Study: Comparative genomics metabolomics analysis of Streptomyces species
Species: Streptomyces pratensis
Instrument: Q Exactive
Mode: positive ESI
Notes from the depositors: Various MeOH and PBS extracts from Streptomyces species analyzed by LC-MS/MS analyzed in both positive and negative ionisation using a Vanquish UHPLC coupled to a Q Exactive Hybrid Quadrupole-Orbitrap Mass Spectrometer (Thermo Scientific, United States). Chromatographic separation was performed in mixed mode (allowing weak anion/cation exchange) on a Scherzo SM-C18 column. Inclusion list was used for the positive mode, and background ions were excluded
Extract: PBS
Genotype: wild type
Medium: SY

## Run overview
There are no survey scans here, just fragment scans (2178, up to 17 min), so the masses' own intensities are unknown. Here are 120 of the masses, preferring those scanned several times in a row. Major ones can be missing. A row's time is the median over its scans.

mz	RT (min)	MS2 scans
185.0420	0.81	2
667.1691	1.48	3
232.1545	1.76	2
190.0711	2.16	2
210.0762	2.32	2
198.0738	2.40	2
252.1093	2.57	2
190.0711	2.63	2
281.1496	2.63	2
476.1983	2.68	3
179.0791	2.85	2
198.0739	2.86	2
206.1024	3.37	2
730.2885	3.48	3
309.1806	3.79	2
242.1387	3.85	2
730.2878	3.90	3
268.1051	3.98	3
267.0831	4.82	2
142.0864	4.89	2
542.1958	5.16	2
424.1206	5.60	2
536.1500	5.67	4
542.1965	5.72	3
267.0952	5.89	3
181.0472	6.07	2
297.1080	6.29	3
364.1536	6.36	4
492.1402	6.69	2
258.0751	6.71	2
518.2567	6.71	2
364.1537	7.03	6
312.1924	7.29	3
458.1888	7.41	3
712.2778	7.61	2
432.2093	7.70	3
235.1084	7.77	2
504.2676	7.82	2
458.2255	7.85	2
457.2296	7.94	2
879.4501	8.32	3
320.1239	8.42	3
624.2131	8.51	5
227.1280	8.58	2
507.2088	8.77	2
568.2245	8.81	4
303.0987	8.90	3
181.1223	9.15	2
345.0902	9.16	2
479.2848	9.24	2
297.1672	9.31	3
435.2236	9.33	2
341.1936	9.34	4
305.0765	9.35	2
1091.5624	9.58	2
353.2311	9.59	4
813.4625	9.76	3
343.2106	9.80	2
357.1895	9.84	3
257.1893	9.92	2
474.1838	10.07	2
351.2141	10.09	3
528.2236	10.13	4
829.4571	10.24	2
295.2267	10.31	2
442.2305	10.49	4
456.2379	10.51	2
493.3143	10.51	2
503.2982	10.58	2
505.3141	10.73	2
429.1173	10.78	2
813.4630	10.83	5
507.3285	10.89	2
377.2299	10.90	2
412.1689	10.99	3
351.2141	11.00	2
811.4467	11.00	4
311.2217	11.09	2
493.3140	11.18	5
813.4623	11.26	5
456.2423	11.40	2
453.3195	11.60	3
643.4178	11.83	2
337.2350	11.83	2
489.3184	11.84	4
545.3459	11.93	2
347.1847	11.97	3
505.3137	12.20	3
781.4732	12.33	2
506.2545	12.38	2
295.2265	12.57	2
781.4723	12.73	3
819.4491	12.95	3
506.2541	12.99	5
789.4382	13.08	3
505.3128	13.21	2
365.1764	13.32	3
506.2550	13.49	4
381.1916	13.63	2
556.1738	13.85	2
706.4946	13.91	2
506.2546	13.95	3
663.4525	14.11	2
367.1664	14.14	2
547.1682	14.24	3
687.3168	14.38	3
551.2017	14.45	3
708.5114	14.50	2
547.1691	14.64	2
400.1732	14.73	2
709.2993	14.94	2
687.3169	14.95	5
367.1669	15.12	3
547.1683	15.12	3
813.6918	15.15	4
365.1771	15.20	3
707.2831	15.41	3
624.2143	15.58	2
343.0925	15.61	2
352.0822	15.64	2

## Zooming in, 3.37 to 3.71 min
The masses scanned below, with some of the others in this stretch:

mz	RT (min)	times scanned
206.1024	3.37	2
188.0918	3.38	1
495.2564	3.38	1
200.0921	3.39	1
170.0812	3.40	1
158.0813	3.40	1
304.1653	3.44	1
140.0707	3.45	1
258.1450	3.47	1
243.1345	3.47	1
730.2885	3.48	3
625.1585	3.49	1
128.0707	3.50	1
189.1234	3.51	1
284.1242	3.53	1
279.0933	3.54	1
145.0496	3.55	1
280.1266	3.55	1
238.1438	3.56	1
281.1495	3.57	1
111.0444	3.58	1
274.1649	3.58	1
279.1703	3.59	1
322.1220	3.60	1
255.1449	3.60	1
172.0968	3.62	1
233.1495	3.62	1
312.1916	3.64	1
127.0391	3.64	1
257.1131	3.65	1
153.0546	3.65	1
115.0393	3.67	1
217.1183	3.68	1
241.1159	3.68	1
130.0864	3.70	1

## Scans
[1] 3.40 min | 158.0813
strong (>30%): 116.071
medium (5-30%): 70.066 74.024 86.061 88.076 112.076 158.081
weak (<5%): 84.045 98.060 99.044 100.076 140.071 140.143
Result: Composition C7H12NO3+; not identified further. (p = 1.00).
Assigned peaks: 158.081 = C7H12NO3+ precursor | 140.071 = C7H10NO2+ | 116.071 = C5H10NO2+ | 112.076 = C6H10NO+ | 98.060 = C5H8NO+ | 88.076 = C4H10NO+ | 86.061 = C4H8NO+ | 74.024 = C2H4NO2+ | 70.066 = C4H8N+

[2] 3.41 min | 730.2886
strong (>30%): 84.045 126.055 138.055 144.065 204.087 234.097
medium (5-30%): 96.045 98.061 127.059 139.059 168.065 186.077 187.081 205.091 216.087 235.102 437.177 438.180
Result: C28H48N3O19+; most likely C28H47N3O19 as [M+H]+. No structure assigned. (p = 0.86). Likely class: Organooxygen compounds.
Assigned peaks: 437.177 = C17H29N2O11+ | 216.087 = C9H14NO5+ | 204.087 = C8H14NO5+ | 186.077 = C8H12NO4+ | 168.065 = C8H10NO3+ | 144.065 = C6H10NO3+ | 138.055 = C7H8NO2+ | 126.055 = C6H8NO2+ | 98.061 = C5H8NO+ | 96.045 = C5H6NO+ | 84.045 = C4H6NO+

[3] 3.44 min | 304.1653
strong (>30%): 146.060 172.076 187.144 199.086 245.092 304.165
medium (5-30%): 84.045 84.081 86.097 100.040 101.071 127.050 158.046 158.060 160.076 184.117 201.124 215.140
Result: Tentative composition C16H22N3O3+. (p = 0.59).
Assigned peaks: 304.165 = C16H22N3O3+ precursor | 245.092 = C13H13N2O3+ | 215.140 = C10H19N2O3+ | 201.124 = C9H17N2O3+ | 199.086 = C12H11N2O+ | 172.076 = C11H10NO+ | 160.076 = C10H10NO+ | 158.060 = C10H8NO+ | 146.060 = C9H8NO+ | 127.050 = C5H7N2O2+ | 101.071 = C4H9N2O+ | 100.040 = C4H6NO2+ | 86.097 = C5H12N+ | 84.081 = C5H10N+ | 84.045 = C4H6NO+

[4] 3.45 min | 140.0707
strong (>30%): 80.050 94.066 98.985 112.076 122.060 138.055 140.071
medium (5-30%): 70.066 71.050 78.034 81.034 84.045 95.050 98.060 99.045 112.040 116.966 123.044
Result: C7H10NO2+; most likely C7H9NO2 as [M+H]+. No structure assigned. (p = 0.72).
Assigned peaks: 140.071 = C7H10NO2+ precursor | 123.044 = C7H7O2+ | 122.060 = C7H8NO+ | 112.076 = C6H10NO+ | 112.040 = C5H6NO2+ | 99.045 = C5H7O2+ | 98.060 = C5H8NO+ | 95.050 = C6H7O+ | 94.066 = C6H8N+ | 84.045 = C4H6NO+ | 81.034 = C5H5O+ | 80.050 = C5H6N+ | 78.034 = C5H4N+ | 71.050 = C4H7O+ | 70.066 = C4H8N+

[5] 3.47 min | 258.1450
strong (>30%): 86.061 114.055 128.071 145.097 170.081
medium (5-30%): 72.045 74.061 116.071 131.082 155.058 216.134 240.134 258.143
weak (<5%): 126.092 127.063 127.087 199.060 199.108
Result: C11H20N3O4+; most likely C11H19N3O4 as [M+H]+. No structure assigned. (p = 0.82). Likely class: Carboxylic acids and derivatives.
Assigned peaks: 258.143 = C11H20N3O4+ precursor | 240.134 = C11H18N3O3+ | 216.134 = C9H18N3O3+ | 170.081 = C8H12NO3+ | 145.097 = C6H13N2O2+ | 131.082 = C5H11N2O2+ | 128.071 = C6H10NO2+ | 127.087 = C6H11N2O+ | 116.071 = C5H10NO2+ | 114.055 = C5H8NO2+ | 86.061 = C4H8NO+ | 74.061 = C3H8NO+ | 72.045 = C3H6NO+

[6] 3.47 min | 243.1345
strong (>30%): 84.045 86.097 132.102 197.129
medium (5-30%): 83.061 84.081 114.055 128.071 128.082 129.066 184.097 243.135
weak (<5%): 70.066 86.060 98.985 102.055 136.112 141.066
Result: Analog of Pyroglutamylvaline (CC(C)C(NC(=O)C1CCC(=O)N1)C(=O)O); mass difference +14.0157, +CH2. So [M+H]+ of C11H18N2O4. The link is tentative.
Assigned peaks: 243.135 = C11H19N2O4+ precursor | 197.129 = C10H17N2O2+ | 132.102 = C6H14NO2+ | 129.066 = C5H9N2O2+ | 86.097 = C5H12N+ | 84.081 = C5H10N+ | 84.045 = C4H6NO+ | 70.066 = C4H8N+

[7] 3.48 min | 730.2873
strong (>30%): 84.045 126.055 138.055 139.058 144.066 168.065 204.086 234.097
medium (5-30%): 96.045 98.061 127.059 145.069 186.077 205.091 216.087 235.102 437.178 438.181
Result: C28H48N3O19+; most likely C28H47N3O19 as [M+H]+. No structure assigned. (p = 0.87). Likely class: Organooxygen compounds.
Assigned peaks: 437.178 = C17H29N2O11+ | 234.097 = C9H16NO6+ | 216.087 = C9H14NO5+ | 204.086 = C8H14NO5+ | 186.077 = C8H12NO4+ | 168.065 = C8H10NO3+ | 144.066 = C6H10NO3+ | 138.055 = C7H8NO2+ | 126.055 = C6H8NO2+ | 98.061 = C5H8NO+ | 96.045 = C5H6NO+ | 84.045 = C4H6NO+

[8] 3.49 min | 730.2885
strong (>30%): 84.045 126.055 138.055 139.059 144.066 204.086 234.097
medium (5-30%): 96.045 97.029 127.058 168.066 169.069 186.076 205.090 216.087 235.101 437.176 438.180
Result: C28H48N3O19+; most likely C28H47N3O19 as [M+H]+. No structure assigned. (p = 0.86). Likely class: Organooxygen compounds.
Assigned peaks: 437.176 = C17H29N2O11+ | 234.097 = C9H16NO6+ | 216.087 = C9H14NO5+ | 204.086 = C8H14NO5+ | 186.076 = C8H12NO4+ | 168.066 = C8H10NO3+ | 144.066 = C6H10NO3+ | 138.055 = C7H8NO2+ | 126.055 = C6H8NO2+ | 97.029 = C5H5O2+ | 96.045 = C5H6NO+ | 84.045 = C4H6NO+

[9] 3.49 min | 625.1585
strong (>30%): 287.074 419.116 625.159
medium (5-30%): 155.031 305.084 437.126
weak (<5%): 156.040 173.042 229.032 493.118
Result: C22H34NaO19+; most likely C22H34O19 as [M+Na]+. No structure assigned. (p = 0.82). Likely class: Organooxygen compounds.
Assigned peaks: 625.159 = C22H34NaO19+ precursor | 437.126 = C15H26NaO13+ | 419.116 = C15H24NaO12+ | 305.084 = C10H18NaO9+ | 287.074 = C10H16NaO8+ | 229.032 = C7H10NaO7+ | 155.031 = C5H8NaO4+
Possible structures for C22H34O19 [M+Na]+ (probability): Ribocitrin, O=C(O)CCC(CC(=O)O)(OC1OC(CO)C(OC2OC(CO)C(O)C2OC2OC(CO)C(O)C2O)C1O)C(=O)O (46%) | O=C(O)CCC(CC(=O)O)(OC1OC(CO)C(OC2OC(CO)C(O)C2O)C1OC1OC(CO)C(O)C1O)C(=O)O (18%) | something else (36%)

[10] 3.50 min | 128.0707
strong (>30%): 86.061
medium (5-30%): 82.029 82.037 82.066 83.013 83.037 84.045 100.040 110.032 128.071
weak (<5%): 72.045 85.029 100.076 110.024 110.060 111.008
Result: Composition C6H10NO2+; not identified further. (p = 0.98).
Assigned peaks: 128.071 = C6H10NO2+ precursor | 110.060 = C6H8NO+ | 100.040 = C4H6NO2+ | 86.061 = C4H8NO+ | 84.045 = C4H6NO+ | 83.013 = C4H3O2+ | 82.066 = C5H8N+ | 82.029 = C4H4NO+

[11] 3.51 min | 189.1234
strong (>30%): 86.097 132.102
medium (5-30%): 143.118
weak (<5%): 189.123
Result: C8H17N2O3+; most likely C8H16N2O3 as [M+H]+. No structure assigned. (p = 0.98). Likely class: Carboxylic acids and derivatives.
Assigned peaks: 189.123 = C8H17N2O3+ precursor | 143.118 = C7H15N2O+ | 132.102 = C6H14NO2+ | 86.097 = C5H12N+
Possible structures for C8H16N2O3 [M+H]+ (probability): Gly-Ile, CCC(C)C(NC(=O)CN)C(=O)O (16%) | Gly-Leu, CC(C)CC(NC(=O)CN)C(=O)O (12%) | something else (72%)

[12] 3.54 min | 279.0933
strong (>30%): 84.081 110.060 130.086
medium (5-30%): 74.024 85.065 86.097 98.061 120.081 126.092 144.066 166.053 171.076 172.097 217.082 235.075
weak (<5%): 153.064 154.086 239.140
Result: By mass alone: 171.076 C7H11N2O3+, 144.066 C6H10NO3+, 126.092 C7H12NO+, 120.081 C8H10N+, 110.060 C6H8NO+, 98.061 C5H8NO+, 86.097 C5H12N+, 84.081 C5H10N+, 74.024 C2H4NO2+. Possible markers: 84.081 (lysine or pipecolate immonium). Candidate ion formulas, none certain: C8H15N4O7+ 0.20. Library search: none.

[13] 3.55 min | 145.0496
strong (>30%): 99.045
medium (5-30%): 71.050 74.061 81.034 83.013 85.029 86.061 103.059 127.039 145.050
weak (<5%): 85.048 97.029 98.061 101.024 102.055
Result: Composition C6H9O4+; not identified further. (p = 1.00).
Assigned peaks: 145.050 = C6H9O4+ precursor | 127.039 = C6H7O3+ | 99.045 = C5H7O2+ | 85.029 = C4H5O2+ | 83.013 = C4H3O2+ | 81.034 = C5H5O+ | 71.050 = C4H7O+

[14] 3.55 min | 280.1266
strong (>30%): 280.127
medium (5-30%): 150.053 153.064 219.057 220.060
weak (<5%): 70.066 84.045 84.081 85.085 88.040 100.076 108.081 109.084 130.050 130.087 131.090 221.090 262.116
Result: C11H19N3NaO4+; most likely C11H19N3O4 as [M+Na]+. No structure assigned. (p = 0.72). Likely class: Carboxylic acids and derivatives. This ion alone may not settle the call.
Assigned peaks: 280.127 = C11H19N3NaO4+ precursor | 221.090 = C9H14N2NaO3+ | 153.064 = C5H10N2NaO2+ | 150.053 = C6H9NNaO2+ | 130.050 = C5H8NO3+ | 108.081 = C7H10N+ | 88.040 = C3H6NO2+ | 84.081 = C5H10N+ | 84.045 = C4H6NO+ | 70.066 = C4H8N+

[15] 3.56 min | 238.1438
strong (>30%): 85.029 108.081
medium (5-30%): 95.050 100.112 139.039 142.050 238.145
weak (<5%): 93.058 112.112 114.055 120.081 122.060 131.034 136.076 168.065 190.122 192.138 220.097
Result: Composition C13H20NO3+; not identified further. (p = 0.97).
Assigned peaks: 238.145 = C13H20NO3+ precursor | 142.050 = C6H8NO3+ | 139.039 = C7H7O3+ | 120.081 = C8H10N+ | 112.112 = C7H14N+ | 108.081 = C7H10N+ | 100.112 = C6H14N+ | 95.050 = C6H7O+ | 85.029 = C4H5O2+

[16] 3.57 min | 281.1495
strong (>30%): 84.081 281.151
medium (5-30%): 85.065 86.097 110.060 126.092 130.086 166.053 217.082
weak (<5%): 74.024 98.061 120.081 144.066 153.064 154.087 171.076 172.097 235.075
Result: C14H21N2O4+; most likely C14H20N2O4 as [M+H]+. No structure assigned. (p = 0.93). Likely class: Carboxylic acids and derivatives.
Assigned peaks: 281.151 = C14H21N2O4+ precursor | 172.097 = C8H14NO3+ | 171.076 = C7H11N2O3+ | 166.053 = C11H6N2+• | 154.087 = C8H12NO2+ | 144.066 = C6H10NO3+ | 130.086 = C6H12NO2+ | 126.092 = C7H12NO+ | 120.081 = C8H10N+ | 110.060 = C6H8NO+ | 98.061 = C5H8NO+ | 86.097 = C5H12N+ | 85.065 = C5H9O+ | 84.081 = C5H10N+ | 74.024 = C2H4NO2+
Possible structures for C14H20N2O4 [M+H]+ (probability): CC(=O)NC(CCCCNc1ccc(O)cc1)C(=O)O (in silico) (11%) | something else (89%)

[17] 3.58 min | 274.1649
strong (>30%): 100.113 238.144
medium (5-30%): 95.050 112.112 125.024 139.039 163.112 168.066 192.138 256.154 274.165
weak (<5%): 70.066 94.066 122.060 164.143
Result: C13H24NO5+; most likely C13H23NO5 as [M+H]+. No structure assigned. (p = 0.87).
Assigned peaks: 274.165 = C13H24NO5+ precursor | 256.154 = C13H22NO4+ | 238.144 = C13H20NO3+ | 192.138 = C12H18NO+ | 164.143 = C11H18N+ | 163.112 = C11H15O+ | 139.039 = C7H7O3+ | 125.024 = C6H5O3+ | 112.112 = C7H14N+ | 100.113 = C6H14N+ | 95.050 = C6H7O+

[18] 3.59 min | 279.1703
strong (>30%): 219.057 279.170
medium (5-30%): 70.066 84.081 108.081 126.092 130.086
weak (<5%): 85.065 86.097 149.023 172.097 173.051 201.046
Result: Composition C15H23N2O3+; not identified further. This ion alone may not settle the call.

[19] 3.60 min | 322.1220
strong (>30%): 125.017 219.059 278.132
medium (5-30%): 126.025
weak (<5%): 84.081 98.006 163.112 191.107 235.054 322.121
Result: Level 4: C15H19N3O3S | [M+H]+.
Assigned peaks: 322.121 = C15H20N3O3S+ precursor | 278.132 = C14H20N3OS+ | 219.059 = C11H11N2OS+ | 125.017 = C5H5N2S+

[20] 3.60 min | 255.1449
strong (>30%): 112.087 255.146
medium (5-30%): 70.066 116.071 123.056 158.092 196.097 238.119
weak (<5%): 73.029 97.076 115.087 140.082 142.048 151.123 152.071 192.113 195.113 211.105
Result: C11H19N4O3+; most likely C11H18N4O3 as [M+H]+. No structure assigned. (p = 0.94). Likely class: Carboxylic acids and derivatives.
Assigned peaks: 255.146 = C11H19N4O3+ precursor | 238.119 = C11H16N3O3+ | 196.097 = C10H14NO3+ | 195.113 = C10H15N2O2+ | 192.113 = C10H14N3O+ | 158.092 = C6H12N3O2+ | 152.071 = C8H10NO2+ | 151.123 = C9H15N2+ | 140.082 = C6H10N3O+ | 123.056 = C6H7N2O+ | 116.071 = C5H10NO2+ | 115.087 = C5H11N2O+ | 112.087 = C5H10N3+ | 97.076 = C5H9N2+ | 73.029 = C3H5O2+ | 70.066 = C4H8N+

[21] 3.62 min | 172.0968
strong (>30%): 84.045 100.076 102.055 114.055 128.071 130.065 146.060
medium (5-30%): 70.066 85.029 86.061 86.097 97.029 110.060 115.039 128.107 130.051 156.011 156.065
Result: Composition C8H14NO3+; not identified further. (p = 0.99).
Assigned peaks: 156.065 = C7H10NO3+ | 130.051 = C5H8NO3+ | 128.107 = C7H14NO+ | 128.071 = C6H10NO2+ | 115.039 = C5H7O3+ | 114.055 = C5H8NO2+ | 110.060 = C6H8NO+ | 102.055 = C4H8NO2+ | 100.076 = C5H10NO+ | 97.029 = C5H5O2+ | 86.097 = C5H12N+ | 86.061 = C4H8NO+ | 85.029 = C4H5O2+ | 84.045 = C4H6NO+ | 70.066 = C4H8N+

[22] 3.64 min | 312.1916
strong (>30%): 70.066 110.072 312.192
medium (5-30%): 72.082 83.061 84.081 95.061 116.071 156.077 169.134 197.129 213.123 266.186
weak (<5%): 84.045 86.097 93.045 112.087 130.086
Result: C15H26N3O4+; most likely C15H25N3O4 as [M+H]+. No structure assigned. (p = 0.78).
Assigned peaks: 312.192 = C15H26N3O4+ precursor | 266.186 = C14H24N3O2+ | 213.123 = C10H17N2O3+ | 197.129 = C10H17N2O2+ | 169.134 = C9H17N2O+ | 156.077 = C6H10N3O2+ | 130.086 = C6H12NO2+ | 116.071 = C5H10NO2+ | 112.087 = C5H10N3+ | 110.072 = C5H8N3+ | 95.061 = C5H7N2+ | 93.045 = C5H5N2+ | 86.097 = C5H12N+ | 84.081 = C5H10N+ | 84.045 = C4H6NO+ | 83.061 = C4H7N2+ | 72.082 = C4H10N+ | 70.066 = C4H8N+
Possible structures for C15H25N3O4 [M+H]+ (probability): O=C(CCCCCCCCO)NC(Cc1cnc[nH]1)C(=O)O (in silico) (10%) | CCCCCCCC(O)C(=O)NC(Cc1cnc[nH]1)C(=O)O (in silico) (7%) | CCCCCC1OC(O)CC1n1cnc(CC(N)C(=O)O)c1 (4%) | something else (79%)

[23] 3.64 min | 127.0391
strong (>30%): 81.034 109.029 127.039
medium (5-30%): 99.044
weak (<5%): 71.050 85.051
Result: Composition C6H7O3+; not identified further. (p = 1.00).
Assigned peaks: 127.039 = C6H7O3+ precursor | 109.029 = C6H5O2+ | 99.044 = C5H7O2+ | 81.034 = C5H5O+ | 71.050 = C4H7O+

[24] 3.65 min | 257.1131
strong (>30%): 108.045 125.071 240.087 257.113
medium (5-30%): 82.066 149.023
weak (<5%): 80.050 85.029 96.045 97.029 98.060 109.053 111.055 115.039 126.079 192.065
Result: C11H17N2O5+; most likely C11H16N2O5 as [M+H]+. No structure assigned. (p = 0.90).
Assigned peaks: 257.113 = C11H17N2O5+ precursor | 240.087 = C11H14NO5+ | 149.023 = C8H5O3+ | 125.071 = C6H9N2O+ | 108.045 = C6H6NO+ | 97.029 = C5H5O2+ | 82.066 = C5H8N+ | 80.050 = C5H6N+
Possible structures for C11H16N2O5 [M+H]+ (probability): 1-(beta-Ribofuranosyl)-1,4-dihydronicotinamide, NC(=O)C1=CN(C2OC(CO)C(O)C2O)C=CC1 (47%) | NC(=O)C1=CN(C2(O)COC(CO)C2O)C=CC1 (3%) | something else (50%)

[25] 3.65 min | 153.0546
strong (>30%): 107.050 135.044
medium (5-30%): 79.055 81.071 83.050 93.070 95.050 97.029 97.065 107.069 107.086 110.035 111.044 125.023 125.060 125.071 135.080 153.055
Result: Composition C8H9O3+; not identified further. (p = 1.00).
Assigned peaks: 153.055 = C8H9O3+ precursor | 135.044 = C8H7O2+ | 125.060 = C7H9O2+ | 125.023 = C6H5O3+ | 111.044 = C6H7O2+ | 107.050 = C7H7O+ | 97.065 = C6H9O+ | 97.029 = C5H5O2+ | 95.050 = C6H7O+ | 83.050 = C5H7O+ | 81.071 = C6H9+ | 79.055 = C6H7+

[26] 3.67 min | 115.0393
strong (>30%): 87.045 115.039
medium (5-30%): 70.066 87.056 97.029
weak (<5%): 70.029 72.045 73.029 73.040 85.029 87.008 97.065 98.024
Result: Mass differences fit CO to 87.045. By mass alone: 97.029 C5H5O2+, 87.045 C4H7O2+. No confident formula. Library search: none.

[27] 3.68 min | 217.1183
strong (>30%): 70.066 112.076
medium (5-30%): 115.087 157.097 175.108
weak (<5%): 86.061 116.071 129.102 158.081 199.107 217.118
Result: C9H16N2O4, seen as [M+H]+. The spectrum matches 2,5-Bis(acetylamino)pentanoic acid, CC(=O)NCCCC(NC(C)=O)C(=O)O (MSI level 2).
Assigned peaks: 217.118 = C9H17N2O4+ precursor | 175.108 = C7H15N2O3+ | 158.081 = C7H12NO3+ | 157.097 = C7H13N2O2+ | 129.102 = C6H13N2O+ | 116.071 = C5H10NO2+ | 115.087 = C5H11N2O+ | 112.076 = C6H10NO+ | 70.066 = C4H8N+

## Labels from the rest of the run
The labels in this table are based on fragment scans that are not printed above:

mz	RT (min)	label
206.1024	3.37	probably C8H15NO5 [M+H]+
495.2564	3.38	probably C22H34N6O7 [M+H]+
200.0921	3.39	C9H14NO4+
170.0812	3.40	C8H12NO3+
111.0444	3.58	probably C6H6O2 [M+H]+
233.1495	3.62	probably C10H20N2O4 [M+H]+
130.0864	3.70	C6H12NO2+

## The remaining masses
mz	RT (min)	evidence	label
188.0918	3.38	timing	probably [M+H-H2O]+ of the molecule that gives 206.1024 (C8H15NO5)
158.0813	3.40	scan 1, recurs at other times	C7H12NO3+ (perhaps background, or a peak's tail)
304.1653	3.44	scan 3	tentatively C16H22N3O3+
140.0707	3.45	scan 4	probably C7H9NO2 [M+H]+
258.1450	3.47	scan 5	probably C11H19N3O4 [M+H]+
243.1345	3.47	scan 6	probably C11H18N2O4 [M+H]+
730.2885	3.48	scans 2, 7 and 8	probably C28H47N3O19 [M+H]+
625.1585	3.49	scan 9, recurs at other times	probably C22H34O19 [M+Na]+ (perhaps background, or a peak's tail)
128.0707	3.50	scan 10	C6H10NO2+
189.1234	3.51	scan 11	probably C8H16N2O3 [M+H]+
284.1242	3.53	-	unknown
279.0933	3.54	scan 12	unknown
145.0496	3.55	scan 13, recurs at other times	C6H9O4+ (perhaps background, or a peak's tail)
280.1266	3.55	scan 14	probably C11H19N3O4 [M+Na]+
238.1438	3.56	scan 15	C13H20NO3+
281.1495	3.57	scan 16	probably C14H20N2O4 [M+H]+
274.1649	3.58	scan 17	probably C13H23NO5 [M+H]+
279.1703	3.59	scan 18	probably C15H23N2O3+
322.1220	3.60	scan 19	probably C15H19N3O3S [M+H]+
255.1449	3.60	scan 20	probably C11H18N4O3 [M+H]+
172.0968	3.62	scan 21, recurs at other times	C8H14NO3+ (perhaps background, or a peak's tail)
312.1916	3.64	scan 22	probably C15H25N3O4 [M+H]+
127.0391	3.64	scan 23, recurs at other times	C6H7O3+ (perhaps background, or a peak's tail)
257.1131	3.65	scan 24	probably C11H16N2O5 [M+H]+
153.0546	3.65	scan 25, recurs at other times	C8H9O3+ (perhaps background, or a peak's tail)
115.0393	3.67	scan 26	unknown
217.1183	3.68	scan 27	putatively 2,5-Bis(acetylamino)pentanoic acid, C9H16N2O4 [M+H]+
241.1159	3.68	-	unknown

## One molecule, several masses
- At 3.37 min, 2 masses probably come from one molecule, C8H15NO5: 206.1024 [M+H]+ and 188.0918 [M+H-H2O]+.